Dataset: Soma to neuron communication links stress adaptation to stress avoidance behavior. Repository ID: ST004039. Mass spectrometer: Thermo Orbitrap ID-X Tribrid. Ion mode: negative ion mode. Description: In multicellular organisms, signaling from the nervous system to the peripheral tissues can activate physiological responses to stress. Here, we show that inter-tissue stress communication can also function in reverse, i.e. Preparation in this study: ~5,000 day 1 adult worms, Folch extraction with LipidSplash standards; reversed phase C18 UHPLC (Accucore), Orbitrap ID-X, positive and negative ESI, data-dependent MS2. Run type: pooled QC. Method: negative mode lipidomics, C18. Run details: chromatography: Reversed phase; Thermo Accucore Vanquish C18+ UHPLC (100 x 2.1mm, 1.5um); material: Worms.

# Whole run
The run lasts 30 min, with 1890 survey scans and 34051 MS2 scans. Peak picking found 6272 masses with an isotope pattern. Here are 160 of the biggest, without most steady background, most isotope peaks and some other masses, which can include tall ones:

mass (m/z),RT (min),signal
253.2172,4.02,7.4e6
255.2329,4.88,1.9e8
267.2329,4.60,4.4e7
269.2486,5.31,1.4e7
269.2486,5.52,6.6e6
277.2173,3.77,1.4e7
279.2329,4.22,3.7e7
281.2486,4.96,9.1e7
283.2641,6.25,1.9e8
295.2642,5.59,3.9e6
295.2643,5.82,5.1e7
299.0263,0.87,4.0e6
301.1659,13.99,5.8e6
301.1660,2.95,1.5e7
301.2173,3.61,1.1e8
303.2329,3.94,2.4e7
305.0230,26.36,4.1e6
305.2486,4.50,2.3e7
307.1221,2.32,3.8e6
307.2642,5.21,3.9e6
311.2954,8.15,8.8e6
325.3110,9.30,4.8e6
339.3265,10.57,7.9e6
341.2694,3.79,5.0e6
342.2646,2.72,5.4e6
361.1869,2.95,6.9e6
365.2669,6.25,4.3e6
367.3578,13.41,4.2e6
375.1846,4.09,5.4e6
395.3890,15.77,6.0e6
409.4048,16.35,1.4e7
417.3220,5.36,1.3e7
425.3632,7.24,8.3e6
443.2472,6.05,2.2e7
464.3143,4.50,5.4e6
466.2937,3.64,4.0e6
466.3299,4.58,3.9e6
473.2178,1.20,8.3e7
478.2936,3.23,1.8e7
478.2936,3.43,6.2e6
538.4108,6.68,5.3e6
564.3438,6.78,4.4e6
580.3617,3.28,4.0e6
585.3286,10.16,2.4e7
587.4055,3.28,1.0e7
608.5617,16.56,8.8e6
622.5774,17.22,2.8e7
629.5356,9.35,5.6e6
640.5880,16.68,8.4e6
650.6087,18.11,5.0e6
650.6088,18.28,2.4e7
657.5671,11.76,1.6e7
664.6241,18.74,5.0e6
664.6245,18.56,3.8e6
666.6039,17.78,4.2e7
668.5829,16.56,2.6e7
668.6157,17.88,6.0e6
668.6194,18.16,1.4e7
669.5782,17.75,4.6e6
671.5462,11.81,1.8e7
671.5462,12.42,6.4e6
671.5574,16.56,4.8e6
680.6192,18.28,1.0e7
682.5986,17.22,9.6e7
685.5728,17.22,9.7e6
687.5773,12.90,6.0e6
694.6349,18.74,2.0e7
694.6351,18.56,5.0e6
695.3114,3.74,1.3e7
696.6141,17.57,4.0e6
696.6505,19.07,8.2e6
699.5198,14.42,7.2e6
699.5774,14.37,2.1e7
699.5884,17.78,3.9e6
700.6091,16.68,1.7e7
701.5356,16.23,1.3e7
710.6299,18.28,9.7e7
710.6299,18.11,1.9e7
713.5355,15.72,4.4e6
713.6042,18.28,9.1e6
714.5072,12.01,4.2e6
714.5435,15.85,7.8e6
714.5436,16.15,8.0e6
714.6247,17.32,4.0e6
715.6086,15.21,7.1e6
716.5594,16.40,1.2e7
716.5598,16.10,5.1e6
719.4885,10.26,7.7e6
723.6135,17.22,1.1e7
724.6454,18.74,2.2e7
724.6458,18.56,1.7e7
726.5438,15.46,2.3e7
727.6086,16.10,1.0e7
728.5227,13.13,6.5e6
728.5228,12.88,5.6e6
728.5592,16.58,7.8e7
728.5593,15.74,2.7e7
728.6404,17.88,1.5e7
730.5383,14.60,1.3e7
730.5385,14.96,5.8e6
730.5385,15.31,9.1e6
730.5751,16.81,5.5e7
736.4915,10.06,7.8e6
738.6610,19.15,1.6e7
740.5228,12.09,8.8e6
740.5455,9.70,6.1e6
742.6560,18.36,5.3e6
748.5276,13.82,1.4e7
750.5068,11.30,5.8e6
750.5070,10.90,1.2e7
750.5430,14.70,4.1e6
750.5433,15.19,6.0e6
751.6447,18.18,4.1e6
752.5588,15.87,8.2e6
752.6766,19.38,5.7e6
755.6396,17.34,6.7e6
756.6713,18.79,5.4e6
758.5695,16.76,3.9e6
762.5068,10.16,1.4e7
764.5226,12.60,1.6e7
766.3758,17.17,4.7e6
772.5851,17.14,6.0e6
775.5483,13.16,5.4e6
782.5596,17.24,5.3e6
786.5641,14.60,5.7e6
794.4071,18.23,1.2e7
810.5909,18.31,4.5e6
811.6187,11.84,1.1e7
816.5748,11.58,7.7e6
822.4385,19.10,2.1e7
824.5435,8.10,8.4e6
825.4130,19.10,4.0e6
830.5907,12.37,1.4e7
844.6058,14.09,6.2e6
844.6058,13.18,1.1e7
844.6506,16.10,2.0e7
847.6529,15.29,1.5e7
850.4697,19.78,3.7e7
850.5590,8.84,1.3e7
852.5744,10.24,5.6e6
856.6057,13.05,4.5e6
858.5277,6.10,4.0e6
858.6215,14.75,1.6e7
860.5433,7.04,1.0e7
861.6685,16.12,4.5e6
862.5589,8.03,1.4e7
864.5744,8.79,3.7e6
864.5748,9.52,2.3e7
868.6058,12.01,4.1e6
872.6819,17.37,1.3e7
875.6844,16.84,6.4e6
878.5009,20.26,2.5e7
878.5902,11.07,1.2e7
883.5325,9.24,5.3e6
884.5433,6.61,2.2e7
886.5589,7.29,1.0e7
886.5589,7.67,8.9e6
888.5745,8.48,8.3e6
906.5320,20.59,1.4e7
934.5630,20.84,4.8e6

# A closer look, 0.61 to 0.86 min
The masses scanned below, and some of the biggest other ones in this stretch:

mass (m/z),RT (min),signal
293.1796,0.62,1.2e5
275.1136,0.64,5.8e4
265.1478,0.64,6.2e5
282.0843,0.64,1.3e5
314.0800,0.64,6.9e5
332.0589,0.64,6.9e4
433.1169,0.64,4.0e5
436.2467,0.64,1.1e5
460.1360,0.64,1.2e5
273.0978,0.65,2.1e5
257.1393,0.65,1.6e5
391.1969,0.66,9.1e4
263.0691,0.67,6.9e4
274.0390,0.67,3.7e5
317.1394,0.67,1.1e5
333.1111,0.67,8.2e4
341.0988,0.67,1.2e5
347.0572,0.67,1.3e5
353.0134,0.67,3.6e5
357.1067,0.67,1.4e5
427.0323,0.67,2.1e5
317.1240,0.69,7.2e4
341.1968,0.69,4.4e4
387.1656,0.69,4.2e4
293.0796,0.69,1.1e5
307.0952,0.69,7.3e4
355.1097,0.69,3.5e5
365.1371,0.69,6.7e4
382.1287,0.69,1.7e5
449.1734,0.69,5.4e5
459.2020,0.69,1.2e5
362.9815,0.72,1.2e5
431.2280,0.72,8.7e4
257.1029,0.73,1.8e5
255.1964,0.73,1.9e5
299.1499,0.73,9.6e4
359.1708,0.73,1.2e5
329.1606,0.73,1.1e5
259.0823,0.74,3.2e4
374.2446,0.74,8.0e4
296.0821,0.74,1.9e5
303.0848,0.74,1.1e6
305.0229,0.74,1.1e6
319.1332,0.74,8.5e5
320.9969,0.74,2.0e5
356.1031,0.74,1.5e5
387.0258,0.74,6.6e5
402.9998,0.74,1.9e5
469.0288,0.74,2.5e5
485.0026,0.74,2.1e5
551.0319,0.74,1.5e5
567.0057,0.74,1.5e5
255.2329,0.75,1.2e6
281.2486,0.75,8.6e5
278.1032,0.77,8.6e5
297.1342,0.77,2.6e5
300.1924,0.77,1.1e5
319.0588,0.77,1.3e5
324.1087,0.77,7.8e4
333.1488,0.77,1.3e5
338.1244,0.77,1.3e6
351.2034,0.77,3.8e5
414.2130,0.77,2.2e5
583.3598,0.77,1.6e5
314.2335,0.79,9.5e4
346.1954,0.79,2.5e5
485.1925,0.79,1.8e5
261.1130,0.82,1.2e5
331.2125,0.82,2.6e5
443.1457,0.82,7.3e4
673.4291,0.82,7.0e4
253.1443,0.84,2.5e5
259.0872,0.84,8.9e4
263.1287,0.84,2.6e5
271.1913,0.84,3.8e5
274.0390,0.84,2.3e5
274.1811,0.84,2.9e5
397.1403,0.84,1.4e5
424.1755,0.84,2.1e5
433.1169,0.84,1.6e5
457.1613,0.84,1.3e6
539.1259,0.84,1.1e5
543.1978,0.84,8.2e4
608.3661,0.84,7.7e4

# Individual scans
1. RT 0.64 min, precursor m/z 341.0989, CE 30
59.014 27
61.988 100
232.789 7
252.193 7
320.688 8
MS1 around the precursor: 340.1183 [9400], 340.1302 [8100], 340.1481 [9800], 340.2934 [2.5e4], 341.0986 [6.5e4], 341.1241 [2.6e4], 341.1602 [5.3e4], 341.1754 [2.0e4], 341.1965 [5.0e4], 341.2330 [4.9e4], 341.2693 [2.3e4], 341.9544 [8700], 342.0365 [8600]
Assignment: Best ion formula, uncertain: C14H17N2O8-. A better scan would help confirm this. The spectrum may be mixed.
Fragment ions: 59.014 C2H3O2-

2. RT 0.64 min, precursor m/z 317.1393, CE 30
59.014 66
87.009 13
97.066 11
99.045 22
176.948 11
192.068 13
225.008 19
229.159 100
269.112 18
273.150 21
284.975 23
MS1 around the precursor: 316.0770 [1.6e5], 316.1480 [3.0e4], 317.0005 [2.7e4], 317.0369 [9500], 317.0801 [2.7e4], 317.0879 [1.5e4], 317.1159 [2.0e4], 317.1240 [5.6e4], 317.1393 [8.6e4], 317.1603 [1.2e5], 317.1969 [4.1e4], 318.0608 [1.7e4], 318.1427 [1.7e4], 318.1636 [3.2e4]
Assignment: Best ion formula, uncertain: C18H21O5-. The spectrum may be mixed.
Fragment ions: 59.014 C2H3O2-; 87.009 C3H3O3-; 97.066 C6H9O-; 99.045 C5H7O2-; 229.159 C16H21O- loss of C2O4; 273.150 C17H21O3- loss of CO2

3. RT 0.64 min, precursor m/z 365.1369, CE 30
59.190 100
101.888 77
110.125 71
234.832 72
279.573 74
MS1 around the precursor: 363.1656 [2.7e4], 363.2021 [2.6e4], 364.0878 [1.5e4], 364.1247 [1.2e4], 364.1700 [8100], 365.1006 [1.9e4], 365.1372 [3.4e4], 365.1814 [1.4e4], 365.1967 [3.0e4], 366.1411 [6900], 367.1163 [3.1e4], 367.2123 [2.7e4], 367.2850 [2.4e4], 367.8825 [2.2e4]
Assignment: Best ion formula, uncertain: C16H26ClO7-. Another ion of the same compound would help confirm this. Much of the strong signal is not assigned to this ion. The spectrum may be mixed.

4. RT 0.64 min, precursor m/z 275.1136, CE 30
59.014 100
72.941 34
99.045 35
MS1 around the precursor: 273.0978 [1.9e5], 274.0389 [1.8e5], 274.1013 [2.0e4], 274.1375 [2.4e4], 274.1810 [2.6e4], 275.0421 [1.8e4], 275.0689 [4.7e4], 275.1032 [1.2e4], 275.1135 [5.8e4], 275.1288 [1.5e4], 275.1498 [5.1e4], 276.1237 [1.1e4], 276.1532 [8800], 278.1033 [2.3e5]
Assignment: Best ion formula, uncertain: C12H19O7-. The spectrum may be mixed.
Fragment ions: 59.014 C2H3O2-; 99.045 C5H7O2- loss of C7H12O5

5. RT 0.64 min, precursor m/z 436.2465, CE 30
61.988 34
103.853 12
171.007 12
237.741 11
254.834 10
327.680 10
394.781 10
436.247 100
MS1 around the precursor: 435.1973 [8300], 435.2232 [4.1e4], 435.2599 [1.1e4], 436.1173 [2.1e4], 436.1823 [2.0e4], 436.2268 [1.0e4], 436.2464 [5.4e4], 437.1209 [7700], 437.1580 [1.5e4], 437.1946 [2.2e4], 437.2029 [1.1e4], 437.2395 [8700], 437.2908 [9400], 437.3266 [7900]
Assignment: Best ion formula, uncertain: C20H39NO7P-. A better scan would help confirm this. The spectrum may be mixed.

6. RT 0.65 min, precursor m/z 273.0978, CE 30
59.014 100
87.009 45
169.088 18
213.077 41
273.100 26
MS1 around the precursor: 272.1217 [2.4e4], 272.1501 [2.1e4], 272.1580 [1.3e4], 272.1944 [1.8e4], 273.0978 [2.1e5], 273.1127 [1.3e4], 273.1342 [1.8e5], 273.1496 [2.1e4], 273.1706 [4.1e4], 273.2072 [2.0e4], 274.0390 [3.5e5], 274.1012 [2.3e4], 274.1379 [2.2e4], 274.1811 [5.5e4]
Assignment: Ion formula C12H17O7-; adduct and structure open.
Fragment ions: 59.014 C2H3O2-; 87.009 C3H3O3- loss of C9H14O4; 169.088 C9H13O3- loss of C3H4O4; 213.077 C10H13O5- loss of C2H4O2; 273.100 precursor

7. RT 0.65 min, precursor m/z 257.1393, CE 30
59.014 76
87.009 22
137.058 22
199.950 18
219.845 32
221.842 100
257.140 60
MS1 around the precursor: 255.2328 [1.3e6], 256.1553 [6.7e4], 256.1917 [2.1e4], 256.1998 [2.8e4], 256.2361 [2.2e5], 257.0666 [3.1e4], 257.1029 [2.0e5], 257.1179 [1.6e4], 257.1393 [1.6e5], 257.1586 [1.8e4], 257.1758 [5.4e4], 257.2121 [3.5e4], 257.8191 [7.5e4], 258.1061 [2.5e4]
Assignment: Ion formula C13H21O5-; adduct and structure open. A better scan would help confirm this. The spectrum may be mixed.

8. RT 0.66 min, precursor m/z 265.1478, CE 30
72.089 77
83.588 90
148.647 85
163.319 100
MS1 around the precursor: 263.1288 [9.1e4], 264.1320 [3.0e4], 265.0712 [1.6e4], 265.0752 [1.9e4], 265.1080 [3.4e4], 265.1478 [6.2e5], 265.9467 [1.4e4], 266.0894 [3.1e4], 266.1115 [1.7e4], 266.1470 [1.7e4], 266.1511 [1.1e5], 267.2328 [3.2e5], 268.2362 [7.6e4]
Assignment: Best ion formula, uncertain: C12H25O4S-. A better scan would help confirm this. Much of the strong signal is not assigned to this ion.

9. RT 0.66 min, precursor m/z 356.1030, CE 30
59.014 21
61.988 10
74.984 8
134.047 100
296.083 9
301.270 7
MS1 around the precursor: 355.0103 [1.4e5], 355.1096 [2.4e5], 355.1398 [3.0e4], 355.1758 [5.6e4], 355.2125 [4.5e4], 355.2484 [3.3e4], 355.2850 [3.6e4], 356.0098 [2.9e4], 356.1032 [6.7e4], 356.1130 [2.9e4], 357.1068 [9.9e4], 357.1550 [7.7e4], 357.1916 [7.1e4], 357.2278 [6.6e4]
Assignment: No confident match or formula. The spectrum may be mixed.

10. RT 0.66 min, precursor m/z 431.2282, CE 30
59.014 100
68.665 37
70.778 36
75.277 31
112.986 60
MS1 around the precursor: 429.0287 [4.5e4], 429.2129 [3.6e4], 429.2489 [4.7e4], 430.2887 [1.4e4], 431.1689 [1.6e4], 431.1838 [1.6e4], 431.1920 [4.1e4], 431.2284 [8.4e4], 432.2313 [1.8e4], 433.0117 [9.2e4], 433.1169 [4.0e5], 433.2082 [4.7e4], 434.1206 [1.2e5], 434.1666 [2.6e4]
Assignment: Ion formula C21H35O9-; adduct and structure open. A better scan would help confirm this. Much of the strong signal is not assigned to this ion.

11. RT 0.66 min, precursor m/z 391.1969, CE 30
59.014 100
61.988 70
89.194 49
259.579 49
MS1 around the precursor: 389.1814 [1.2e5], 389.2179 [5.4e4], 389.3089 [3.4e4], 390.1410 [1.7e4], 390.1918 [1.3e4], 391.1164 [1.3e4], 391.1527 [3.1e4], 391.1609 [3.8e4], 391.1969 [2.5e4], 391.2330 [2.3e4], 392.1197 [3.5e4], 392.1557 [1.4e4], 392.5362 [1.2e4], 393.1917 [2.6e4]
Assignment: Ion formula C18H31O9-; adduct and structure open. A better scan would help confirm this. Much of the strong signal is not assigned to this ion. The spectrum may be mixed.

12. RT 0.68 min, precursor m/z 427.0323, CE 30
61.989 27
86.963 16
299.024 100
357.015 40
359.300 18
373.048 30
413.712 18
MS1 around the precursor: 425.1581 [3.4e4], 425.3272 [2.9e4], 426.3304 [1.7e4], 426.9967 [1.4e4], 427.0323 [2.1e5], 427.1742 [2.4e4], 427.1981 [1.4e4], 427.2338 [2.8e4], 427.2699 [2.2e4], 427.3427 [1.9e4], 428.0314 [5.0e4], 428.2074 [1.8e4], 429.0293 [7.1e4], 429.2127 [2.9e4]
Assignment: No annotation.

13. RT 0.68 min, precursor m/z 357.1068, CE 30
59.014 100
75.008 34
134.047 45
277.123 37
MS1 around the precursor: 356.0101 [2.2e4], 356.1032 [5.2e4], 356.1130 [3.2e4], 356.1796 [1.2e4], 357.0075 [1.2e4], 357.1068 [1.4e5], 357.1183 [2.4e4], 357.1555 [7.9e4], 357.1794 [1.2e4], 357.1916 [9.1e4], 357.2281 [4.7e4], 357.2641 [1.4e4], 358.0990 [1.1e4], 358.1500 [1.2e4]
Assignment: Likely 5'-methylthioadenosine, CSCC1OC(n2cnc3c(N)ncnc32)C(O)C1O (C11H15N5O3S, [M+CH3COO]-). What was isolated is the M+1 isotope of that ion. The spectrum may be mixed.

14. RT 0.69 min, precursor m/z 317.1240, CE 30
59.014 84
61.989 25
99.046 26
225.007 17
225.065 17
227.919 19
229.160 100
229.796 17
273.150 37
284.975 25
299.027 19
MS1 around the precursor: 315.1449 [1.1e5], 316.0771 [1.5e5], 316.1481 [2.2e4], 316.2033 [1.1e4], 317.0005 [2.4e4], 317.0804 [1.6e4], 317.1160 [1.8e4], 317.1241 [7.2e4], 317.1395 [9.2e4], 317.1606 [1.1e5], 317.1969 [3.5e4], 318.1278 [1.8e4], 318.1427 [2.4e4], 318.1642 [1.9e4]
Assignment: Ion formula C14H21O8-; adduct and structure open. A better scan would help confirm this. Much of the strong signal is not assigned to this ion. The spectrum may be mixed.

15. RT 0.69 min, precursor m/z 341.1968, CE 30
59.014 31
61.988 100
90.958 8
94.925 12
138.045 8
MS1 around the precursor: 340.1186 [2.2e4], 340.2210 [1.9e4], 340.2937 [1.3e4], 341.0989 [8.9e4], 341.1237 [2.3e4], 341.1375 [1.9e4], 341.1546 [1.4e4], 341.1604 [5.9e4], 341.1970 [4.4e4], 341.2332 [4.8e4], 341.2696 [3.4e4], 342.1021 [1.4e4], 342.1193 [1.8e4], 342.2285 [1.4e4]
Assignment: Ion formula C18H29O6-; adduct and structure open. A better scan would help confirm this. Much of the strong signal is not assigned to this ion. The spectrum may be mixed.

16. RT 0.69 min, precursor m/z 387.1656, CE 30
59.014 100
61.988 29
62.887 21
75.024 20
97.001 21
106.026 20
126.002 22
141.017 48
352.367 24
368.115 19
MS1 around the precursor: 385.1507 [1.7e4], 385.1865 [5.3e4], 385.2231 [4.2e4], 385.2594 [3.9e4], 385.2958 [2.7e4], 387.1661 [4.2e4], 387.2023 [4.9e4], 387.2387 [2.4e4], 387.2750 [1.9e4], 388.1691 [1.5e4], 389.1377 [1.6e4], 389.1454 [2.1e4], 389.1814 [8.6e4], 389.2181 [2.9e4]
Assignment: Best ion formula, uncertain: C18H27O9-. A better scan would help confirm this. Much of the strong signal is not assigned to this ion. The spectrum may be mixed.

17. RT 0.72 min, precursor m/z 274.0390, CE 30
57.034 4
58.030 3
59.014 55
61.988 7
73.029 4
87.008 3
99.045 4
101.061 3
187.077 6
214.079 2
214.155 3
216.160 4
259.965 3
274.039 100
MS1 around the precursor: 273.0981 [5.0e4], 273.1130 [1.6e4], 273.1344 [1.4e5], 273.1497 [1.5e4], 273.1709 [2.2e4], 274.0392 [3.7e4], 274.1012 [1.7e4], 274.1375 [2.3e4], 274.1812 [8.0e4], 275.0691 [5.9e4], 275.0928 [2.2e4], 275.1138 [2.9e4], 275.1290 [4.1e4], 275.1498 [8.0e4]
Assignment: Tentative formulas, best first: C10H12NO6S- 0.72. Under C10H12NO6S-: fragment formulas: 101.061 C5H9O2-, 99.045 C5H7O2-, 87.008 C3H3O3-, 73.029 C3H5O2-, 59.014 C2H3O2-, 58.030 C2H4NO-, 57.034 C3H5O-. The spectrum may be mixed.

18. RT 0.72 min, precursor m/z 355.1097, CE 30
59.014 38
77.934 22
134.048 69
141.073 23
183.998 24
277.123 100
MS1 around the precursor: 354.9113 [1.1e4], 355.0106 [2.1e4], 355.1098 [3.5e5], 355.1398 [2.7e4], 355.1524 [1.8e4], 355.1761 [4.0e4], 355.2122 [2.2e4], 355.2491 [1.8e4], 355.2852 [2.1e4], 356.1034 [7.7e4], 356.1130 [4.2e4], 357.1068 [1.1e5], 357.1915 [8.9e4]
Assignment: Ion C13H24ClN2O5S-, likely [M+Cl]- of C13H24N2O5S; structure open. Class: Carboxylic acids and derivatives. Another ion of the same compound would help confirm this.
Fragment ions: 59.014 C2H3O2-; 134.048 C7H6N2O-•; 277.123 C11H21N2O4S- loss of C2H3ClO

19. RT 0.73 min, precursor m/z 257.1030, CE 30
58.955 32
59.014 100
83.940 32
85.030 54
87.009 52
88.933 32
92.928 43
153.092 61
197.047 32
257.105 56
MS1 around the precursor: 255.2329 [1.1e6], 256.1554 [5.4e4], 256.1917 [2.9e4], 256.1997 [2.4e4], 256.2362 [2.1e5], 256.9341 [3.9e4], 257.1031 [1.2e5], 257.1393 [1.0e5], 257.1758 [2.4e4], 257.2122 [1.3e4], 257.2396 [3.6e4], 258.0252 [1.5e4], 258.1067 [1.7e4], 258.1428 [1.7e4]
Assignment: Best ion formula, uncertain: C12H17O6-. The spectrum may be mixed.
Fragment ions: 59.014 C2H3O2- loss of C10H14O4; 85.030 C4H5O2- loss of C8H12O4; 87.009 C3H3O3- loss of C9H14O3; 153.092 C9H13O2- loss of C3H4O4; 257.105 precursor

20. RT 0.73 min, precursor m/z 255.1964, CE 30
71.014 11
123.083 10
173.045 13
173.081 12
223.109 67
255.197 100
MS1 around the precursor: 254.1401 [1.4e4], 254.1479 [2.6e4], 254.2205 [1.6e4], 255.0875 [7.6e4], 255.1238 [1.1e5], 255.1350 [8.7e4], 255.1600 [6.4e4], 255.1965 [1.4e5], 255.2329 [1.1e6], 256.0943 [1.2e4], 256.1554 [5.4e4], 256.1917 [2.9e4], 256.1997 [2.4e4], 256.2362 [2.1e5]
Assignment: Best ion formula, uncertain: C15H27O3-. A better scan would help confirm this. The spectrum may be mixed.

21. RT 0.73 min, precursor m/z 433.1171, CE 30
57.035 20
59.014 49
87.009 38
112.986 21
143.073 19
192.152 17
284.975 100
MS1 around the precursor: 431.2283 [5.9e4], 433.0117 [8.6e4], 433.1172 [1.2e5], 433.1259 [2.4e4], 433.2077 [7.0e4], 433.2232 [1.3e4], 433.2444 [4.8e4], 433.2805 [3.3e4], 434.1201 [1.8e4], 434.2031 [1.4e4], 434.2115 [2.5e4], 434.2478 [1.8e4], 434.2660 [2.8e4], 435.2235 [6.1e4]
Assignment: No confident match or formula. The spectrum may be mixed.

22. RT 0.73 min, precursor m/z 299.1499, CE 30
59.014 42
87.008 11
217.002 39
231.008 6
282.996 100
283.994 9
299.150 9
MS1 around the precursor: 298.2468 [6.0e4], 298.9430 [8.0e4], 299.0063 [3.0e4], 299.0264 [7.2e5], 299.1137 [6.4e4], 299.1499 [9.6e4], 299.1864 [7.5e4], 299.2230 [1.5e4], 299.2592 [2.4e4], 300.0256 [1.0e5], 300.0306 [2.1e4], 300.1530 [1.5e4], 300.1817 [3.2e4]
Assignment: Best ion formula, uncertain: C15H23O6-. Another ion of the same compound would help confirm this. The spectrum may be mixed.

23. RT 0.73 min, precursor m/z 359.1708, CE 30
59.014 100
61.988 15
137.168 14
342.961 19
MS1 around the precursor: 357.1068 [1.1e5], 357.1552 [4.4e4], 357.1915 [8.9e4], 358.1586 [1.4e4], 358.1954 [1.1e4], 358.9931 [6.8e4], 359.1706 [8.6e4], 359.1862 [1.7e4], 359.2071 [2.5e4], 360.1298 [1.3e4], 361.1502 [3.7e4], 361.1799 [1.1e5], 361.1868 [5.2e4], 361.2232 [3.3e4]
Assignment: Best ion formula, uncertain: C17H27O8-. The spectrum may be mixed.
Fragment ions: 59.014 C2H3O2-

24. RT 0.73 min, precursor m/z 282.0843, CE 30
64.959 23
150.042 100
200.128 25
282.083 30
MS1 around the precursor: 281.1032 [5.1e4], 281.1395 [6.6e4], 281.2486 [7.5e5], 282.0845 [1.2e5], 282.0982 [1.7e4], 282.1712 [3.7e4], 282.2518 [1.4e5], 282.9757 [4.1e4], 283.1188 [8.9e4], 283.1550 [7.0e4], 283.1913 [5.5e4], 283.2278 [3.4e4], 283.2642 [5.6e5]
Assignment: Ion C10H12N5O5-, likely [M-H]- of C10H13N5O5; structure open. A better scan would help confirm this. The spectrum may be mixed.
Chance of each structure for C10H13N5O5 [M-H]-: 11% Guanosine, Nc1nc2c(ncn2C2OC(CO)C(O)C2O)c(=O)[nH]1; 6% Crotonoside, Nc1nc(O)nc2c1ncn2C1OC(CO)C(O)C1O; 4% 9-pentofuranosyl-9H-purin-6-amine 1-oxide, N=c1c2ncn(C3OC(CO)C(O)C3O)c2ncn1O; 79% something else
Fragment ions: 150.042 C5H4N5O- loss of C5H8O4; 282.083 precursor

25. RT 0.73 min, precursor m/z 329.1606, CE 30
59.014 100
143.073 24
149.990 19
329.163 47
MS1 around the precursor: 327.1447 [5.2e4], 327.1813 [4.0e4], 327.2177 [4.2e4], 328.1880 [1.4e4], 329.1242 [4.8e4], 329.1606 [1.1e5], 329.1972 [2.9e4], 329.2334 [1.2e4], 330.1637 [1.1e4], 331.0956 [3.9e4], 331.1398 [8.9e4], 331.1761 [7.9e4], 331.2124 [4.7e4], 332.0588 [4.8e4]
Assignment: Best ion formula, uncertain: C16H25O7-. A better scan would help confirm this.
Fragment ions: 59.014 C2H3O2-; 329.163 precursor

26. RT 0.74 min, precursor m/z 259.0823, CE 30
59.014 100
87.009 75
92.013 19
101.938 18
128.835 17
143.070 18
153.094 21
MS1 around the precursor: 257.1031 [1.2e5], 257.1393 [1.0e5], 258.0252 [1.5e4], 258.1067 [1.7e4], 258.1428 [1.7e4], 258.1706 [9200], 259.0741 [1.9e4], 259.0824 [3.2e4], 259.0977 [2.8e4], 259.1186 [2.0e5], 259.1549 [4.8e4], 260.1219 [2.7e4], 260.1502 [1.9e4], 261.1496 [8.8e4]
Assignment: Ion formula C11H15O7-; adduct and structure open. A better scan would help confirm this. The spectrum may be mixed.
Fragment ions: 59.014 C2H3O2-; 87.009 C3H3O3- loss of C8H12O4

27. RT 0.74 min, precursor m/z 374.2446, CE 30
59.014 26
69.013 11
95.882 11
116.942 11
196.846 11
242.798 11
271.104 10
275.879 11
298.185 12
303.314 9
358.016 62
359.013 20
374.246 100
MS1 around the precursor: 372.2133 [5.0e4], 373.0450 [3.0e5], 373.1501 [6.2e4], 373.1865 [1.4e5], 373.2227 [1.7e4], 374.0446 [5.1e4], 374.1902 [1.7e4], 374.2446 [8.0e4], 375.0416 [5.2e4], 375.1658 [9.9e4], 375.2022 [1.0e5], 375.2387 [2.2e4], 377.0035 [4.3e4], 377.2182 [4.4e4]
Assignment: Best ion formula, uncertain: C21H32N3O3-. Another ion of the same compound would help confirm this. Much of the strong signal is not assigned to this ion. The spectrum may be mixed.

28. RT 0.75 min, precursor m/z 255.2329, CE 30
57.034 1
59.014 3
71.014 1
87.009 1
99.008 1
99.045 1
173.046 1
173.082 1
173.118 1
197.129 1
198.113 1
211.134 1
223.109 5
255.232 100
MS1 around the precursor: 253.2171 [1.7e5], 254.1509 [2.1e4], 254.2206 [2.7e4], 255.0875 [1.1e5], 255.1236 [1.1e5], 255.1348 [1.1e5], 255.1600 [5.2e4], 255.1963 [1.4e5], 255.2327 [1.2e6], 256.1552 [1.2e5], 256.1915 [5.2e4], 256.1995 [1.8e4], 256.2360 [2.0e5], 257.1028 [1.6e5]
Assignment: Ion C16H31O2-, likely [M-H]- of C16H32O2; structure open.

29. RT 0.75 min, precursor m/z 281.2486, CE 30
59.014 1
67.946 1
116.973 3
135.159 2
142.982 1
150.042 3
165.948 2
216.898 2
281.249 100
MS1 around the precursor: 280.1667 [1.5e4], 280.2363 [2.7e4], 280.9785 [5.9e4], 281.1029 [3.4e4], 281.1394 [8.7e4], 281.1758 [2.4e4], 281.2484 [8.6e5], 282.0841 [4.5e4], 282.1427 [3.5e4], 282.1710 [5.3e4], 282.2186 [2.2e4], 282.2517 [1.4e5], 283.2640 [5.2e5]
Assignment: Ion formula C18H33O2-; adduct and structure open. A better scan would help confirm this.

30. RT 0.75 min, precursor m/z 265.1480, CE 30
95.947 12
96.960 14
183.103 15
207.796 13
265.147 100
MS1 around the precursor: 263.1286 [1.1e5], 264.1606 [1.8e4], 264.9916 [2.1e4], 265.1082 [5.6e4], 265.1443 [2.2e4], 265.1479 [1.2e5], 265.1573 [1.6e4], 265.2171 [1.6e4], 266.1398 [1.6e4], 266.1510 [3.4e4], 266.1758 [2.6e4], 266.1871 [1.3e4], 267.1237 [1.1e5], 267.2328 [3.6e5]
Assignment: [M-H]- of C12H26O4S; a weak lead is Dodecyl sulfate, CCCCCCCCCCCCOS(=O)(=O)O or something close to it. Class: Organic sulfuric acids and derivatives. A better scan would help confirm this. The spectrum may be mixed.
Fragment ions: 96.960 HO4S- loss of C12H24; 183.103 C10H15O3-; 265.147 precursor

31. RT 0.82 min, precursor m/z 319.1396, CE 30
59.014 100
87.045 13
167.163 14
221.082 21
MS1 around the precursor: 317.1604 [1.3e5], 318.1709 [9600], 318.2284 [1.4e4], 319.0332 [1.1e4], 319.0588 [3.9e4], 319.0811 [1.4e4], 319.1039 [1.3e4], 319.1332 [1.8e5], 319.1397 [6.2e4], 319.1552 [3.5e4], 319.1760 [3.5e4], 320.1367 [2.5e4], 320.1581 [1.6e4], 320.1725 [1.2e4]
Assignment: Ion formula C14H23O8-; adduct and structure open.
Fragment ions: 59.014 C2H3O2-; 87.045 C4H7O2-; 221.082 C12H13O4-

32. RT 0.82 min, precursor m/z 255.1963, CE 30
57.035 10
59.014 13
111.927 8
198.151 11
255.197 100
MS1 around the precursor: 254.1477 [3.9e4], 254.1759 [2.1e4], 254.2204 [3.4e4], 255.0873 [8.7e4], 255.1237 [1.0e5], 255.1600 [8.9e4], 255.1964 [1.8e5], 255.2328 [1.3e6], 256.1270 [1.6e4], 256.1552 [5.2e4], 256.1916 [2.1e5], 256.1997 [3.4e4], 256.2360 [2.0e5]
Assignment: Ion formula C15H27O3-; adduct and structure open.
Fragment ions: 57.035 C3H5O- loss of C12H22O2; 59.014 C2H3O2- loss of C13H24O; 255.197 precursor

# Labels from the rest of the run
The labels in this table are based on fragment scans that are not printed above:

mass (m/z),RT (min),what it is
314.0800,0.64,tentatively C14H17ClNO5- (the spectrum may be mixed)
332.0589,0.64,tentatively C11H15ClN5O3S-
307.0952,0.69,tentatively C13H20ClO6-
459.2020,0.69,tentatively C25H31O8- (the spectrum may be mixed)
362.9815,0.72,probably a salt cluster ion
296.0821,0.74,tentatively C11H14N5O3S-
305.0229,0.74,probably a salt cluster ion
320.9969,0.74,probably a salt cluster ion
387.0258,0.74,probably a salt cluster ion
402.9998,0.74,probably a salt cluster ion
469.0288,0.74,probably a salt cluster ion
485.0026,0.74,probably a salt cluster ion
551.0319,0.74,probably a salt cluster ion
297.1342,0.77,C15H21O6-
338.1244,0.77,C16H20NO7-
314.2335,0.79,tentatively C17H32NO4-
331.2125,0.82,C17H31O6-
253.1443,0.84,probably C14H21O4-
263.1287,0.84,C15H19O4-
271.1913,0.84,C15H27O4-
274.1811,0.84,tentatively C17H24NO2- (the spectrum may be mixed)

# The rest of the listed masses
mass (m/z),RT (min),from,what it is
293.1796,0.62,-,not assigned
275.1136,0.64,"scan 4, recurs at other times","tentatively C12H19O7- (the spectrum may be mixed) (perhaps background, or a peak's tail)"
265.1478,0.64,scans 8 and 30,"tentatively Dodecyl sulfate or an isomer, C12H26O4S [M-H]- (the spectrum may be mixed), usually a lab contaminant"
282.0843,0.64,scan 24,probably C10H13N5O5 [M-H]- (the spectrum may be mixed)
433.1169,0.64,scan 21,not assigned
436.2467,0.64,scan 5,tentatively C20H39NO7P- (the spectrum may be mixed)
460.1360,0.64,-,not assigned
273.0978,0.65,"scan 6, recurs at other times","C12H17O7- (perhaps background, or a peak's tail)"
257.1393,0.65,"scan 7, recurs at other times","probably C13H21O5- (the spectrum may be mixed) (perhaps background, or a peak's tail)"
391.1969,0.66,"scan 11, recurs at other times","probably C18H31O9- (the spectrum may be mixed) (perhaps background, or a peak's tail)"
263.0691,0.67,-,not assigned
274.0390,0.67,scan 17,not assigned
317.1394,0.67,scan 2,tentatively C18H21O5- (the spectrum may be mixed)
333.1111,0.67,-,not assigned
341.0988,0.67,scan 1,tentatively C14H17N2O8- (the spectrum may be mixed)
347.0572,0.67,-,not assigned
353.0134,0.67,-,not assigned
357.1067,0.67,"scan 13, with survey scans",probably an isotope peak of 355.1097
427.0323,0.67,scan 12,not assigned
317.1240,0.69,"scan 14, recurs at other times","probably C14H21O8- (the spectrum may be mixed) (perhaps background, or a peak's tail)"
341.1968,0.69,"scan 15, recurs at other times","probably C18H29O6- (the spectrum may be mixed) (perhaps background, or a peak's tail)"
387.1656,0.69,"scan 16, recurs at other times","tentatively C18H27O9- (the spectrum may be mixed) (perhaps background, or a peak's tail)"
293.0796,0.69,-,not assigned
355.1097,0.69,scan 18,probably C13H24N2O5S [M+Cl]-
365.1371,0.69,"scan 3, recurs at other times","tentatively C16H26ClO7- (the spectrum may be mixed) (perhaps background, or a peak's tail)"
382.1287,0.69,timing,probably [M+NO3]- of the molecule that gives 355.1097 (C13H24N2O5S)
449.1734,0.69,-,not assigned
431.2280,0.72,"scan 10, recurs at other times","probably C21H35O9- (the spectrum may be mixed) (perhaps background, or a peak's tail)"
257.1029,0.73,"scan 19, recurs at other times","tentatively C12H17O6- (the spectrum may be mixed) (perhaps background, or a peak's tail)"
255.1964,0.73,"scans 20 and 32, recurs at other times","tentatively C15H27O3- (the spectrum may be mixed) (perhaps background, or a peak's tail)"
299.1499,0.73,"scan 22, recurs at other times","tentatively C15H23O6- (the spectrum may be mixed) (perhaps background, or a peak's tail)"
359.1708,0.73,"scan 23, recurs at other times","tentatively C17H27O8- (the spectrum may be mixed) (perhaps background, or a peak's tail)"
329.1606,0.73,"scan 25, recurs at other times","tentatively C16H25O7- (perhaps background, or a peak's tail)"
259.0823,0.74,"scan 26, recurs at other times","probably C11H15O7- (the spectrum may be mixed) (perhaps background, or a peak's tail)"
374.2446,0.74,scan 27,tentatively C21H32N3O3- (the spectrum may be mixed)
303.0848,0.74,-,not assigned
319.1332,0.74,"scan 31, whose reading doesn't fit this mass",not assigned
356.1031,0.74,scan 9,not assigned
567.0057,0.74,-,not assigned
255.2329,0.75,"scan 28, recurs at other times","probably C16H32O2 [M-H]- (perhaps background, or a peak's tail)"
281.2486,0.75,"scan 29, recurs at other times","probably C18H33O2- (perhaps background, or a peak's tail)"
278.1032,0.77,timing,probably [M-H]- of the molecule that gives 338.1244 (C14H17NO5)
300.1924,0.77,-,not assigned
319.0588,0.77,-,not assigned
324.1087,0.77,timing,probably [M+HCOO]- of the molecule that gives 338.1244 (C14H17NO5)
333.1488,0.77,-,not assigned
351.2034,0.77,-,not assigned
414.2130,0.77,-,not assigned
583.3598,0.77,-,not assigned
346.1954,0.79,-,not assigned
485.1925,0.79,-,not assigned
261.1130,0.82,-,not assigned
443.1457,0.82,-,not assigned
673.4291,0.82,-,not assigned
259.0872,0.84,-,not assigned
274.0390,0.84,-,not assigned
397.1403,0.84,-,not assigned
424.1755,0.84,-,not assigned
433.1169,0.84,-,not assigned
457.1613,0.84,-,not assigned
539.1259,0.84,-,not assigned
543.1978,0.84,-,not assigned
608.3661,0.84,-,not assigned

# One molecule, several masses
- At 0.69 min, 2 masses probably come from one molecule, C13H24N2O5S: 355.1097 [M+Cl]- and 382.1287 [M+NO3]-.
- At 0.77 min, 3 masses probably come from one molecule, C14H17NO5: 338.1244 [M+CH3COO]-, 278.1032 [M-H]- and 324.1087 [M+HCOO]-.